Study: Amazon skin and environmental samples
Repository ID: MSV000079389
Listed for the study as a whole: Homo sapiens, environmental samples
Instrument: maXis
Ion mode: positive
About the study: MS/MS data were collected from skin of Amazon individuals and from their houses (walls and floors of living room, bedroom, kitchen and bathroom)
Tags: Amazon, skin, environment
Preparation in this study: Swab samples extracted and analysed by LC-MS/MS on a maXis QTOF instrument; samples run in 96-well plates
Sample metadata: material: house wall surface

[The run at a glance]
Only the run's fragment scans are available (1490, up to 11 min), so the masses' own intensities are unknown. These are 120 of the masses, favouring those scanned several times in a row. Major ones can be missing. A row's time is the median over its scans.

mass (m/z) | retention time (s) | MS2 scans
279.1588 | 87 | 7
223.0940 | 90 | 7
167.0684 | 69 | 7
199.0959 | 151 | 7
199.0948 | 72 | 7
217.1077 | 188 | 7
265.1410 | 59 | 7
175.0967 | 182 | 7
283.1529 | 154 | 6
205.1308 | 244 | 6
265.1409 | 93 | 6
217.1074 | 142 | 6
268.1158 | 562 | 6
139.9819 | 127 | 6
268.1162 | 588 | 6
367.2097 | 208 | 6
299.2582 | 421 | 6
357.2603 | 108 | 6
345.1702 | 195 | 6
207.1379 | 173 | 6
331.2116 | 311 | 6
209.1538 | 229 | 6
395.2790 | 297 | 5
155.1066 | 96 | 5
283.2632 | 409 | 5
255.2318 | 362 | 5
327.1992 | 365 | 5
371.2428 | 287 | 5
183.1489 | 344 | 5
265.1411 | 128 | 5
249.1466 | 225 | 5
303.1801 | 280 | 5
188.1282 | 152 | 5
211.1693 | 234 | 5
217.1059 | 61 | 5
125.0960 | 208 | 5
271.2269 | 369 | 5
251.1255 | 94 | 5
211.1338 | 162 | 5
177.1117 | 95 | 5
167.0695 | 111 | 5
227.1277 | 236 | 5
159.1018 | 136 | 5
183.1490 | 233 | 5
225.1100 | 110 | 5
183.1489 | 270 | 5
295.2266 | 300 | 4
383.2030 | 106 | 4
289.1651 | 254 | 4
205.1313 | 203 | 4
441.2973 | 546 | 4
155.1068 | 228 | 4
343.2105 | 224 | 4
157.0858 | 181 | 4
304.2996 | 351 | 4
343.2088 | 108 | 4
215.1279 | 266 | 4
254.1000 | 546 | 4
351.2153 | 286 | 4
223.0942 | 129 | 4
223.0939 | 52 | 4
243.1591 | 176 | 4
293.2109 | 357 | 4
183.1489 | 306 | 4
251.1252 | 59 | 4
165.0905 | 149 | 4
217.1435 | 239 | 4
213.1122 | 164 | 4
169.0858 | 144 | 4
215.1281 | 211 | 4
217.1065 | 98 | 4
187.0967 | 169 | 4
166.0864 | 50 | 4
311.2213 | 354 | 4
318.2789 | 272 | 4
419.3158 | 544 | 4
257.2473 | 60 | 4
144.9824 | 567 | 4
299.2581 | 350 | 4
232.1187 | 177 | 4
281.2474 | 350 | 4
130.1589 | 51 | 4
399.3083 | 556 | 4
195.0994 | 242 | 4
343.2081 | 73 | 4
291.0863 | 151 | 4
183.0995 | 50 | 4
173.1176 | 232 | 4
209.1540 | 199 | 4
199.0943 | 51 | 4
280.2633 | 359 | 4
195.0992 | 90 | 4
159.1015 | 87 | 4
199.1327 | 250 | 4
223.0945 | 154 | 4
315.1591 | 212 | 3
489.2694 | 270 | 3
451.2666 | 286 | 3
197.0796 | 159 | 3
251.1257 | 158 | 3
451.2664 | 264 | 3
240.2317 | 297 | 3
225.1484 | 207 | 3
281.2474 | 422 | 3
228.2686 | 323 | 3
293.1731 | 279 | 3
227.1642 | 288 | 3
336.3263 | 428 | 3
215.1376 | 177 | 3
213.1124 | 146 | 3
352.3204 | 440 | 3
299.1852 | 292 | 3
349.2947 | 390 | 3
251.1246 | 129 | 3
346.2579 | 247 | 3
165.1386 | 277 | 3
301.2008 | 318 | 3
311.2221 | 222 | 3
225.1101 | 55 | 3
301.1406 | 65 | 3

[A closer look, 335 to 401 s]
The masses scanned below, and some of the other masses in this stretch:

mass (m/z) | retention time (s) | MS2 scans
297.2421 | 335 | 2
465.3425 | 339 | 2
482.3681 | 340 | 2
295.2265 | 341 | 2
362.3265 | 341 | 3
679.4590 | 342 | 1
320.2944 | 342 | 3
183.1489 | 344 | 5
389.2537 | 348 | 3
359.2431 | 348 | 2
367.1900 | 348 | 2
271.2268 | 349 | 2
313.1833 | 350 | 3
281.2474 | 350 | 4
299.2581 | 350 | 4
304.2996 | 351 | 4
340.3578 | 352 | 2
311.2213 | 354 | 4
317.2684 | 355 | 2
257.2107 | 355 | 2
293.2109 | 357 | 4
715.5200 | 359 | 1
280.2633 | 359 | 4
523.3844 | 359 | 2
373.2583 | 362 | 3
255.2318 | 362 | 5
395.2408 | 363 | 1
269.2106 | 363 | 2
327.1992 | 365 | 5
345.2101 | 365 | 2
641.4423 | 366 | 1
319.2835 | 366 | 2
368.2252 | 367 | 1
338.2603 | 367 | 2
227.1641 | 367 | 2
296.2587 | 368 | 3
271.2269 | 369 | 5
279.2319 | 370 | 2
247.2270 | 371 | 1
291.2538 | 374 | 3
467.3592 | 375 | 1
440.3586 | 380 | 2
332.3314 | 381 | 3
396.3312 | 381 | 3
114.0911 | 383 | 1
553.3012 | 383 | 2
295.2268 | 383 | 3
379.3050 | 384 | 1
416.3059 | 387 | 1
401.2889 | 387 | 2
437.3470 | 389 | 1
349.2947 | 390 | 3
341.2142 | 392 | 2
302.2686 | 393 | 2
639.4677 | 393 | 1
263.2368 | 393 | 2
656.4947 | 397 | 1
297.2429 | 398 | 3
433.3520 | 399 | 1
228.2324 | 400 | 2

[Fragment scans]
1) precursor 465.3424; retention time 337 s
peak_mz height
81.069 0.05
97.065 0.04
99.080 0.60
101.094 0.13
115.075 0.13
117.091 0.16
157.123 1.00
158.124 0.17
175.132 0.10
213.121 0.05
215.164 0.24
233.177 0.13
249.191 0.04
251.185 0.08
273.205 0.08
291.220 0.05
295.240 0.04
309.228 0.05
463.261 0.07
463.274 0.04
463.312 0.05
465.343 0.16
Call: Ion C24H49O8+, likely [M+H]+ of C24H48O8; structure open. Confidence 0.87.
Chance of each structure for C24H48O8 [M+H]+:
  C=CCOCC(C)OCC(C)OCC(C)OCC(C)OCC(C)OCC(C)OCC(C)O (in silico) 16%
  CCC(C)(C)C(=O)OCC(C)OCC(C)OCC(C)OCC(C)OCC(C)OCC(C)O 3%
  something else 81%
Peaks:
  465.343 C24H49O8+ (precursor)
  309.228 C15H33O6+
  273.205 C15H29O4+
  251.185 C12H27O5+
  215.164 C12H23O3+
  175.132 C9H19O3+
  157.123 C9H17O2+
  117.091 C6H13O2+
  115.075 C6H11O2+
  99.080 C6H11O+
  81.069 C6H9+

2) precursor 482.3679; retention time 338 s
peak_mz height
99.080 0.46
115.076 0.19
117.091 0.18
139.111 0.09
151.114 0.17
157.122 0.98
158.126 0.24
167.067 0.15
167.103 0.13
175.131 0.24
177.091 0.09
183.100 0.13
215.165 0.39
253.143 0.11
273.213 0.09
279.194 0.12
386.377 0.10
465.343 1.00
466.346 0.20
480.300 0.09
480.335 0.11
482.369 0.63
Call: Elutes with scan 1, and together they fit one molecule, C24H48O8, as [M+H]+ there and [M+NH4]+ here. Going by this scan only: Precursor loses NH3 to 465.343. Ranked ion formulas (unconfirmed): C28H52NO3S+ 0.37.

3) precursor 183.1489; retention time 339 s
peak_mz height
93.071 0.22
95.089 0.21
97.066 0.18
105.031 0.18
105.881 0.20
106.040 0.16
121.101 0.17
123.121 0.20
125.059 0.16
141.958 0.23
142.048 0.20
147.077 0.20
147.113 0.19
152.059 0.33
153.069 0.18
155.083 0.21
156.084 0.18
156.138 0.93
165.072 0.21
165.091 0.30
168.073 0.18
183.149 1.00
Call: Best ion formula, uncertain: C10H19N2O+. Much of the strong signal is not assigned to this ion.

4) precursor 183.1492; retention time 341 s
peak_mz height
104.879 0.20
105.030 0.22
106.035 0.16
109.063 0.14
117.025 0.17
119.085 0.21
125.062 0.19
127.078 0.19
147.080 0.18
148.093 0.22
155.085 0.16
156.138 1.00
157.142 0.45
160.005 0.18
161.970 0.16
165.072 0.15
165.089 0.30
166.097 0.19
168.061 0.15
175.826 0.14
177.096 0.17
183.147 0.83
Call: Precursor loses HCN to 156.138.

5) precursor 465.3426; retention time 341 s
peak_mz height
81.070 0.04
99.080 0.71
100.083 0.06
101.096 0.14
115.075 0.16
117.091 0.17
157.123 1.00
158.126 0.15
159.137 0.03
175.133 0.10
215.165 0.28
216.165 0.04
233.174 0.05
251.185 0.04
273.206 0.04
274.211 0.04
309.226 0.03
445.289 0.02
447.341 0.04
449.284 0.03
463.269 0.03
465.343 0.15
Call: Ion C24H49O8+, likely [M+H]+ of C24H48O8; structure open. Confidence 0.90.
Chance of each structure for C24H48O8 [M+H]+:
  C=CCOCC(C)OCC(C)OCC(C)OCC(C)OCC(C)OCC(C)OCC(C)O (in silico) 16%
  CCC(C)(C)C(=O)OCC(C)OCC(C)OCC(C)OCC(C)OCC(C)OCC(C)O 3%
  something else 81%
Peaks:
  465.343 C24H49O8+ (precursor)
  273.206 C15H29O4+
  233.174 C12H25O4+
  215.165 C12H23O3+
  175.133 C9H19O3+
  157.123 C9H17O2+
  117.091 C6H13O2+
  115.075 C6H11O2+
  101.096 C6H13O+
  99.080 C6H11O+

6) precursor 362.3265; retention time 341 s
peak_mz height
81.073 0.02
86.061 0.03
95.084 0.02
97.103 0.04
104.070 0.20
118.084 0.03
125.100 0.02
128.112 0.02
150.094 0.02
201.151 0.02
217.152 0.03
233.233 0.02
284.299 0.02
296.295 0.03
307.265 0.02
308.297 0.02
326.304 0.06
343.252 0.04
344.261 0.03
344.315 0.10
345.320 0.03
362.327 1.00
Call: Best ion formula, uncertain: C20H44NO4+.

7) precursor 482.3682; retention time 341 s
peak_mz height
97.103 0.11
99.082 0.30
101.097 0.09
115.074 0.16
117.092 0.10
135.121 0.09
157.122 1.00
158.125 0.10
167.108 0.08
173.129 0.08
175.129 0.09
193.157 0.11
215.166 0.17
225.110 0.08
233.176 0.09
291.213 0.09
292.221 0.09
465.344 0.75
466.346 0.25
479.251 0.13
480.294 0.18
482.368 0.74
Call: Comes out with scan 1, and together they fit one molecule, C24H48O8, as [M+H]+ there and [M+NH4]+ here. The ion is then C24H52NO8+.
Peaks:
  482.368 C24H52NO8+ (precursor)
  465.344 C24H49O8+ (NH3 lost)
  233.176 C12H25O4+
  215.166 C15H21N+•
  193.157 C13H21O+
  157.122 C9H17O2+
  115.074 C6H11O2+
  101.097 C6H13O+

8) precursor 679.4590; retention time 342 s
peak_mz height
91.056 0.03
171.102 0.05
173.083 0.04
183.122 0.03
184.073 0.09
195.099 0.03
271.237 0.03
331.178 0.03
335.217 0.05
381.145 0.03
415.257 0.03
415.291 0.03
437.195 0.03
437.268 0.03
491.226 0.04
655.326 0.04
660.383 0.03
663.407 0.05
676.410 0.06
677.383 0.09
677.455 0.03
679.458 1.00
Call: Not annotated.

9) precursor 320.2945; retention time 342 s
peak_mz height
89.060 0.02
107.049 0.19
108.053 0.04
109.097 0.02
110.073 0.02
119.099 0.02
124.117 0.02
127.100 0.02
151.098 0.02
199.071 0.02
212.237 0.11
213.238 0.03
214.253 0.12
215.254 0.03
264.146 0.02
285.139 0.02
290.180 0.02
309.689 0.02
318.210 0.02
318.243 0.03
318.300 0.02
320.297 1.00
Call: Best ion formula, uncertain: C21H38NO+. Confidence 0.83.
Chance of each structure for C21H37NO [M+H]+:
  4-[(tetradecylamino)methyl]phenol, CCCCCCCCCCCCCCNCc1ccc(O)cc1 15%
  2-[(tetradecylamino)methyl]phenol, CCCCCCCCCCCCCCNCc1ccccc1O 10%
  N-[(4-octoxyphenyl)methyl]hexan-1-amine, CCCCCCCCOc1ccc(CNCCCCCC)cc1 9%
  N-[(4-heptoxyphenyl)methyl]heptan-1-amine, CCCCCCCNCc1ccc(OCCCCCCC)cc1 9%
  N-[(4-hexoxyphenyl)methyl]octan-1-amine, CCCCCCCCNCc1ccc(OCCCCCC)cc1 8%
  something else 49%
Peaks:
  320.297 C21H38NO+ (precursor)
  214.253 C14H32N+
  212.237 C14H30N+
  107.049 C7H7O+

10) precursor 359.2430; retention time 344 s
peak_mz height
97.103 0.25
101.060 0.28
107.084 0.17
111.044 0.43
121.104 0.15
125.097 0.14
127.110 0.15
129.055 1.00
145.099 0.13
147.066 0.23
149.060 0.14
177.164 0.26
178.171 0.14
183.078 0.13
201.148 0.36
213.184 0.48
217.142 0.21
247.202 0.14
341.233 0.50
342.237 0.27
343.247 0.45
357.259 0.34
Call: Best ion formula, uncertain: C19H35O6+. Confidence 0.89.
Peaks:
  341.233 C19H33O5+ (H2O lost)
  217.142 C11H21O4+
  213.184 C13H25O2+
  201.148 C11H21O3+
  177.164 C13H21+
  149.060 C9H9O2+
  147.066 C6H11O4+
  129.055 C6H9O3+
  125.097 C8H13O+
  111.044 C6H7O2+
  101.060 C5H9O2+

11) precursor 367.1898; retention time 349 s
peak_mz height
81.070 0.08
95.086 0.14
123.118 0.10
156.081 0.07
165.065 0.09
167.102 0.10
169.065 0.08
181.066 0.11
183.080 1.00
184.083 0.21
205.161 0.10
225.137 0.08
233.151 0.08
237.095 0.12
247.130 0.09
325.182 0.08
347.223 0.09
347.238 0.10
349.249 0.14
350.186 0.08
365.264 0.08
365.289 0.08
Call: Best ion formula, uncertain: C23H27O4+. Confidence 0.57.
Peaks:
  183.080 C13H11O+
  181.066 C13H9O+
  169.065 C12H9O+
  123.118 C9H15+
  95.086 C7H11+
  81.070 C6H9+

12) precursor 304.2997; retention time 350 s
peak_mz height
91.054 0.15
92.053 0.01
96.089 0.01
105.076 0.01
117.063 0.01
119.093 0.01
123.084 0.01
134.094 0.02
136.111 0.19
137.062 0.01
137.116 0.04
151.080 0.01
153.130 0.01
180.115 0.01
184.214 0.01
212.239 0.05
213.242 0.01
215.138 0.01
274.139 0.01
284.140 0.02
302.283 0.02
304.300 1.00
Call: The ion is C21H38N+. Confidence 0.99.
Peaks:
  304.300 C21H38N+ (precursor)
  136.111 C9H14N+
  91.054 C7H7+

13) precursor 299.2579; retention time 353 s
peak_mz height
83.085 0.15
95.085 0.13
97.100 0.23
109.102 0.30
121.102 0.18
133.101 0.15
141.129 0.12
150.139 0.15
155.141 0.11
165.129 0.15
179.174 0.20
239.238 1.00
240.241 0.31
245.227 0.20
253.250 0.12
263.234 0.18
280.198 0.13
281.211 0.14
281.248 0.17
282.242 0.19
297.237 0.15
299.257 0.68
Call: The ion is C18H35O3+. Confidence 0.99.
Chance of each structure:
  FA 18:1+1O, CCCCCCCCC1OC1CCCCCCCC(=O)O as [M+H]+ 24%
  9,10-Dihydroxystearic acid, CCCCCCCCC(O)C(O)CCCCCCCC(=O)O as [M+H-H2O]+ 3%
  something else 73%
Peaks:
  299.257 C18H35O3+ (precursor)
  281.248 C18H33O2+ (H2O lost)
  245.227 C18H29+ (3 H2O lost)
  239.238 C16H31O+ (C2H4O2 lost)
  133.101 C10H13+
  121.102 C9H13+
  109.102 C8H13+
  95.085 C7H11+
  83.085 C6H11+

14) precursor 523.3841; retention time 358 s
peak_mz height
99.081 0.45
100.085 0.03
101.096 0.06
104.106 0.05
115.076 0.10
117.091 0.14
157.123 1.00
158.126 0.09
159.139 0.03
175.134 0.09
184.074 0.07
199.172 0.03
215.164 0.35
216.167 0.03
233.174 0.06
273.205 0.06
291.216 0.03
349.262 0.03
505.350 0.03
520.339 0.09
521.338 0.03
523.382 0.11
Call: Low-mass fragments fit 157.123 C9H17O2+, 115.076 C6H11O2+.

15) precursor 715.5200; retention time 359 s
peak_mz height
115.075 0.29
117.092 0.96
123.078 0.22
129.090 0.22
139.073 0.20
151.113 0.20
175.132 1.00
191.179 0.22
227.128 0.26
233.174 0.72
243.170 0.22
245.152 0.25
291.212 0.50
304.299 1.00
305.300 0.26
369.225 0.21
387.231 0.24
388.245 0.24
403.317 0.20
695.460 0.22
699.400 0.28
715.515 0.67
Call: Best ion formula, uncertain: C36H75O13+.

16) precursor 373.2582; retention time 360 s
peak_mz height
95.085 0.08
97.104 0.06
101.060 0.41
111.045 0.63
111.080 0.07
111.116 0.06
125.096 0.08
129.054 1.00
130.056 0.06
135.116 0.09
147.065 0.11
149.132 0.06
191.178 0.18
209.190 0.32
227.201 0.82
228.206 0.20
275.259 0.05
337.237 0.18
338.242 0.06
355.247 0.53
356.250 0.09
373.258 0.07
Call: Ion C20H37O6+, likely [M+H]+ of C20H36O6; structure open. Confidence 0.94.
Peaks:
  373.258 C20H37O6+ (precursor)
  355.247 C20H35O5+ (H2O lost)
  337.237 C20H33O4+ (2 H2O lost)
  275.259 C16H35O3+ (C4H2O3 lost)
  227.201 C14H27O2+
  209.190 C14H25O+
  191.178 C14H23+
  149.132 C11H17+
  147.065 C6H11O4+
  135.116 C10H15+
  129.054 C6H9O3+
  125.096 C8H13O+
  111.116 C8H15+
  111.080 C7H11O+
  111.045 C6H7O2+
  101.060 C5H9O2+
  95.085 C7H11+

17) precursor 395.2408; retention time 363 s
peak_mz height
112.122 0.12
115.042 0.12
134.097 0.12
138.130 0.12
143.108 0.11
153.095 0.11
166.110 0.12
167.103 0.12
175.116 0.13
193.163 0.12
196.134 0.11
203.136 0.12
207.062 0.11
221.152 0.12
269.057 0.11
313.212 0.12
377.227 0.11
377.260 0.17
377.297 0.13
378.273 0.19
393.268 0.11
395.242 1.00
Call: Elutes with scan 16, and together they fit one molecule, C20H36O6, as [M+H]+ there and [M+Na]+ here. The ion is then C20H36NaO6+.

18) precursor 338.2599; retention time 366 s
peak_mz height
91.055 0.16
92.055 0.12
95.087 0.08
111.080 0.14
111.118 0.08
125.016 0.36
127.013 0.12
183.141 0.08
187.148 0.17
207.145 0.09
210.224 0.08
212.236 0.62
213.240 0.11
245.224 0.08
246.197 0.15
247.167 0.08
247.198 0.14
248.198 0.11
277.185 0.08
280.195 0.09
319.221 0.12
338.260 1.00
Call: Best ion formula, uncertain: C21H37ClN+. This scan alone may not settle the call.

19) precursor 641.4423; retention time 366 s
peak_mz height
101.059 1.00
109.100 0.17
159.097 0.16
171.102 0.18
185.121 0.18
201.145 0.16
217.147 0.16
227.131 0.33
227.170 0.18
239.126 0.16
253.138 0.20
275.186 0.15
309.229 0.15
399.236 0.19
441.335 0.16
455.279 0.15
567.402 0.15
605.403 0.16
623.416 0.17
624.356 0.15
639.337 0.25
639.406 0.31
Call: Unassigned.

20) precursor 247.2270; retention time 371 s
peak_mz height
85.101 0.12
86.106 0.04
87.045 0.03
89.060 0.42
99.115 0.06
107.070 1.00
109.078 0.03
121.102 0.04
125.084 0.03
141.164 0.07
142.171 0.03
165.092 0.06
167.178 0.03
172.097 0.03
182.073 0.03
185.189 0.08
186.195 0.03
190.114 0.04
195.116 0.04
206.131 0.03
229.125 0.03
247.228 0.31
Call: Ion C14H31O3+, likely [M+H]+ of C14H30O3; structure open. Confidence 0.96.
Chance of each structure for C14H30O3 [M+H]+:
  2-(2-decoxyethoxy)ethanol, CCCCCCCCCCOCCOCCO 42%
  something else 58%
Peaks:
  247.228 C14H31O3+ (precursor)
  185.189 C12H25O+ (C2H6O2 lost)
  141.164 C10H21+
  121.102 C9H13+
  107.070 C4H11O3+
  85.101 C6H13+

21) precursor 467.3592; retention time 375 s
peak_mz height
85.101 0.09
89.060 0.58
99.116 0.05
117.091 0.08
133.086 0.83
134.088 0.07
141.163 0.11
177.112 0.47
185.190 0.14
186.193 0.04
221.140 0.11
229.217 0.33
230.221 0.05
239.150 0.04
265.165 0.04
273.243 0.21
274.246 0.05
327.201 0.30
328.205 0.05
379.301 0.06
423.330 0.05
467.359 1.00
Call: Ion C24H51O8+, likely [M+H]+ of C24H50O8; structure open. Confidence 0.94.
Peaks:
  467.359 C24H51O8+ (precursor)
  423.330 C22H47O7+ (C2H4O lost)
  327.201 C14H31O8+
  273.243 C16H33O3+
  265.165 C12H25O6+
  239.150 C10H23O6+
  229.217 C14H29O2+
  221.140 C10H21O5+
  185.190 C12H25O+
  177.112 C8H17O4+
  141.163 C10H21+
  133.086 C6H13O3+
  117.091 C6H13O2+
  99.116 C7H15+
  89.060 C4H9O2+
  85.101 C6H13+

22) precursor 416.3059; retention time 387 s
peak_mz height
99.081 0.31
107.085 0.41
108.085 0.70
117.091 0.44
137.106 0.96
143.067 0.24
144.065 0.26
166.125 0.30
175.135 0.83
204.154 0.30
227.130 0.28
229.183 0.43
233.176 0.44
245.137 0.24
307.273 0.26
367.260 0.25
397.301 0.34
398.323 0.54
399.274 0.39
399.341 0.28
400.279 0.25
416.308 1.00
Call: Low-mass fragments fit 107.085 C8H11+, 99.081 C6H11O+.

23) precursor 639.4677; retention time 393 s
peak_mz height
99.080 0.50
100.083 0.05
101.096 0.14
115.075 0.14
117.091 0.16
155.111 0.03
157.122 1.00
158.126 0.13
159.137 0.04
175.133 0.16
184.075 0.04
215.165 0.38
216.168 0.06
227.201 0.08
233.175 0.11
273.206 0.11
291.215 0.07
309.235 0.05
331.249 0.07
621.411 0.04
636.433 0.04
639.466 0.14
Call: Ion C33H67O11+, likely [M+H]+ of C33H66O11; structure open. Confidence 0.75.
Peaks:
  639.466 C33H67O11+ (precursor)
  331.249 C18H35O5+
  291.215 C15H31O5+
  273.206 C15H29O4+
  233.175 C12H25O4+
  227.201 C14H27O2+
  215.165 C12H23O3+
  175.133 C9H19O3+
  157.122 C9H17O2+
  117.091 C6H13O2+
  115.075 C6H11O2+
  101.096 C6H13O+
  99.080 C6H11O+

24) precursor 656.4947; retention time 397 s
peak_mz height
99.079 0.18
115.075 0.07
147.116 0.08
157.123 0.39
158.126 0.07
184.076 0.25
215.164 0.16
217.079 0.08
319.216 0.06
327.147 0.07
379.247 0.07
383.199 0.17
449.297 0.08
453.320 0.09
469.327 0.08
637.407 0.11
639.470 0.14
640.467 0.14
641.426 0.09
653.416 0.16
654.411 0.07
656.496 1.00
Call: Appears at about the same time as scan 23, and the two masses fit one molecule, C33H66O11, as [M+H]+ there and [M+NH4]+ here. From this scan alone: Precursor loses NH3 to 639.470. Low-mass fragments fit 157.123 C9H17O2+.

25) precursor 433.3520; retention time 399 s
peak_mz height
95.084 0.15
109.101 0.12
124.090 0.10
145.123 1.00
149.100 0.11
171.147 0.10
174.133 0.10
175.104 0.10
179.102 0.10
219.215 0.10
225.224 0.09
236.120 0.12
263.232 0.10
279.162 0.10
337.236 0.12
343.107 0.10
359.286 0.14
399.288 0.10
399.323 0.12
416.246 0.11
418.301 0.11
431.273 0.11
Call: Best ion formula, uncertain: C24H49O6+.

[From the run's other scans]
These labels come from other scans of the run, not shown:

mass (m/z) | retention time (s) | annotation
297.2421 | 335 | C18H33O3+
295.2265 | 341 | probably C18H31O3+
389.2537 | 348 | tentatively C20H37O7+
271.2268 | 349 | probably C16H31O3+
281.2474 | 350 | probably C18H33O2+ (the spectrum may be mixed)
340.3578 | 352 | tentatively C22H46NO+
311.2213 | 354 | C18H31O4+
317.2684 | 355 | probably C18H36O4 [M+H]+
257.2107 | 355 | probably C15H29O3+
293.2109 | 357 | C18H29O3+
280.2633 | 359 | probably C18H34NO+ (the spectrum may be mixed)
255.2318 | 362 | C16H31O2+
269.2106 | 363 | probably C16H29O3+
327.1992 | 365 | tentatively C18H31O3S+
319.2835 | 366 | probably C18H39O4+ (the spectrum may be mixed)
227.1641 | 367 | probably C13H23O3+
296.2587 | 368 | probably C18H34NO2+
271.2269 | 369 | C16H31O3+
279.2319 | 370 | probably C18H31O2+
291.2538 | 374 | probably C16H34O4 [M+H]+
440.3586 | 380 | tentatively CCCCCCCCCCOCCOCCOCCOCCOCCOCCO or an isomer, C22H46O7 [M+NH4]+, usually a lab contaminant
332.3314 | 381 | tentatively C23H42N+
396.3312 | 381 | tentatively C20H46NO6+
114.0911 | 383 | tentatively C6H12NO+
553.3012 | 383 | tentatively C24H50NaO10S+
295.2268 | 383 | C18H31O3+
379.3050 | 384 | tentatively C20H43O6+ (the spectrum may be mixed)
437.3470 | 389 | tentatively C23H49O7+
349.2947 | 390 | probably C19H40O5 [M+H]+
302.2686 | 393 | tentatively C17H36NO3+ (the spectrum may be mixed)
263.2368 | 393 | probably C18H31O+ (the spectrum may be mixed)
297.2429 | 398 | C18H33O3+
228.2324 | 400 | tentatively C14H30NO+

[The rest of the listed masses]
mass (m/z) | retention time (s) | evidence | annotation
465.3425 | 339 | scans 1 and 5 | probably C24H48O8 [M+H]+
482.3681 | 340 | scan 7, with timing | probably [M+NH4]+ of the molecule that gives 465.3425 (C24H48O8)
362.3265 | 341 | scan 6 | tentatively C20H44NO4+
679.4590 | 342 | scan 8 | unknown
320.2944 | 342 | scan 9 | tentatively C21H38NO+
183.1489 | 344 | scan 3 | tentatively C10H19N2O+ (the spectrum may be mixed)
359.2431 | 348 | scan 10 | tentatively C19H35O6+
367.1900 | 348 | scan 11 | tentatively C23H27O4+
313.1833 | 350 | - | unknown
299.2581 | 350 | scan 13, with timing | probably [M+H-H2O]+ of the molecule that gives 317.2684 (C18H36O4)
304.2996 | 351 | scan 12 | C21H38N+
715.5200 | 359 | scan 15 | tentatively C36H75O13+
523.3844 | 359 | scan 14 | unknown
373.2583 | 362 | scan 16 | probably C20H36O6 [M+H]+
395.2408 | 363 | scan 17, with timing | probably [M+Na]+ of the molecule that gives 373.2583 (C20H36O6)
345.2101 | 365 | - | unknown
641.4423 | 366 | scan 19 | unknown
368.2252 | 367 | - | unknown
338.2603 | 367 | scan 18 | tentatively C21H37ClN+
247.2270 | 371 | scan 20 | probably C14H30O3 [M+H]+
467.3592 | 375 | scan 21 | probably C24H50O8 [M+H]+
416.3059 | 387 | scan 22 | unknown
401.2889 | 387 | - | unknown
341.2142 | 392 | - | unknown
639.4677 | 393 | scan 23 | probably C33H66O11 [M+H]+
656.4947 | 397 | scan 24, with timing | probably [M+NH4]+ of the molecule that gives 639.4677 (C33H66O11)
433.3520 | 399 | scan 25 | tentatively C24H49O6+

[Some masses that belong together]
- At 339 s, 2 masses probably come from one molecule, C24H48O8: 465.3425 [M+H]+ and 482.3681 [M+NH4]+.
- At 355 s, 2 masses probably come from one molecule, C18H36O4: 317.2684 [M+H]+ and 299.2581 [M+H-H2O]+.
- At 362 s, 2 masses probably come from one molecule, C20H36O6: 373.2583 [M+H]+ and 395.2408 [M+Na]+.
- At 393 s, 2 masses probably come from one molecule, C33H66O11: 639.4677 [M+H]+ and 656.4947 [M+NH4]+.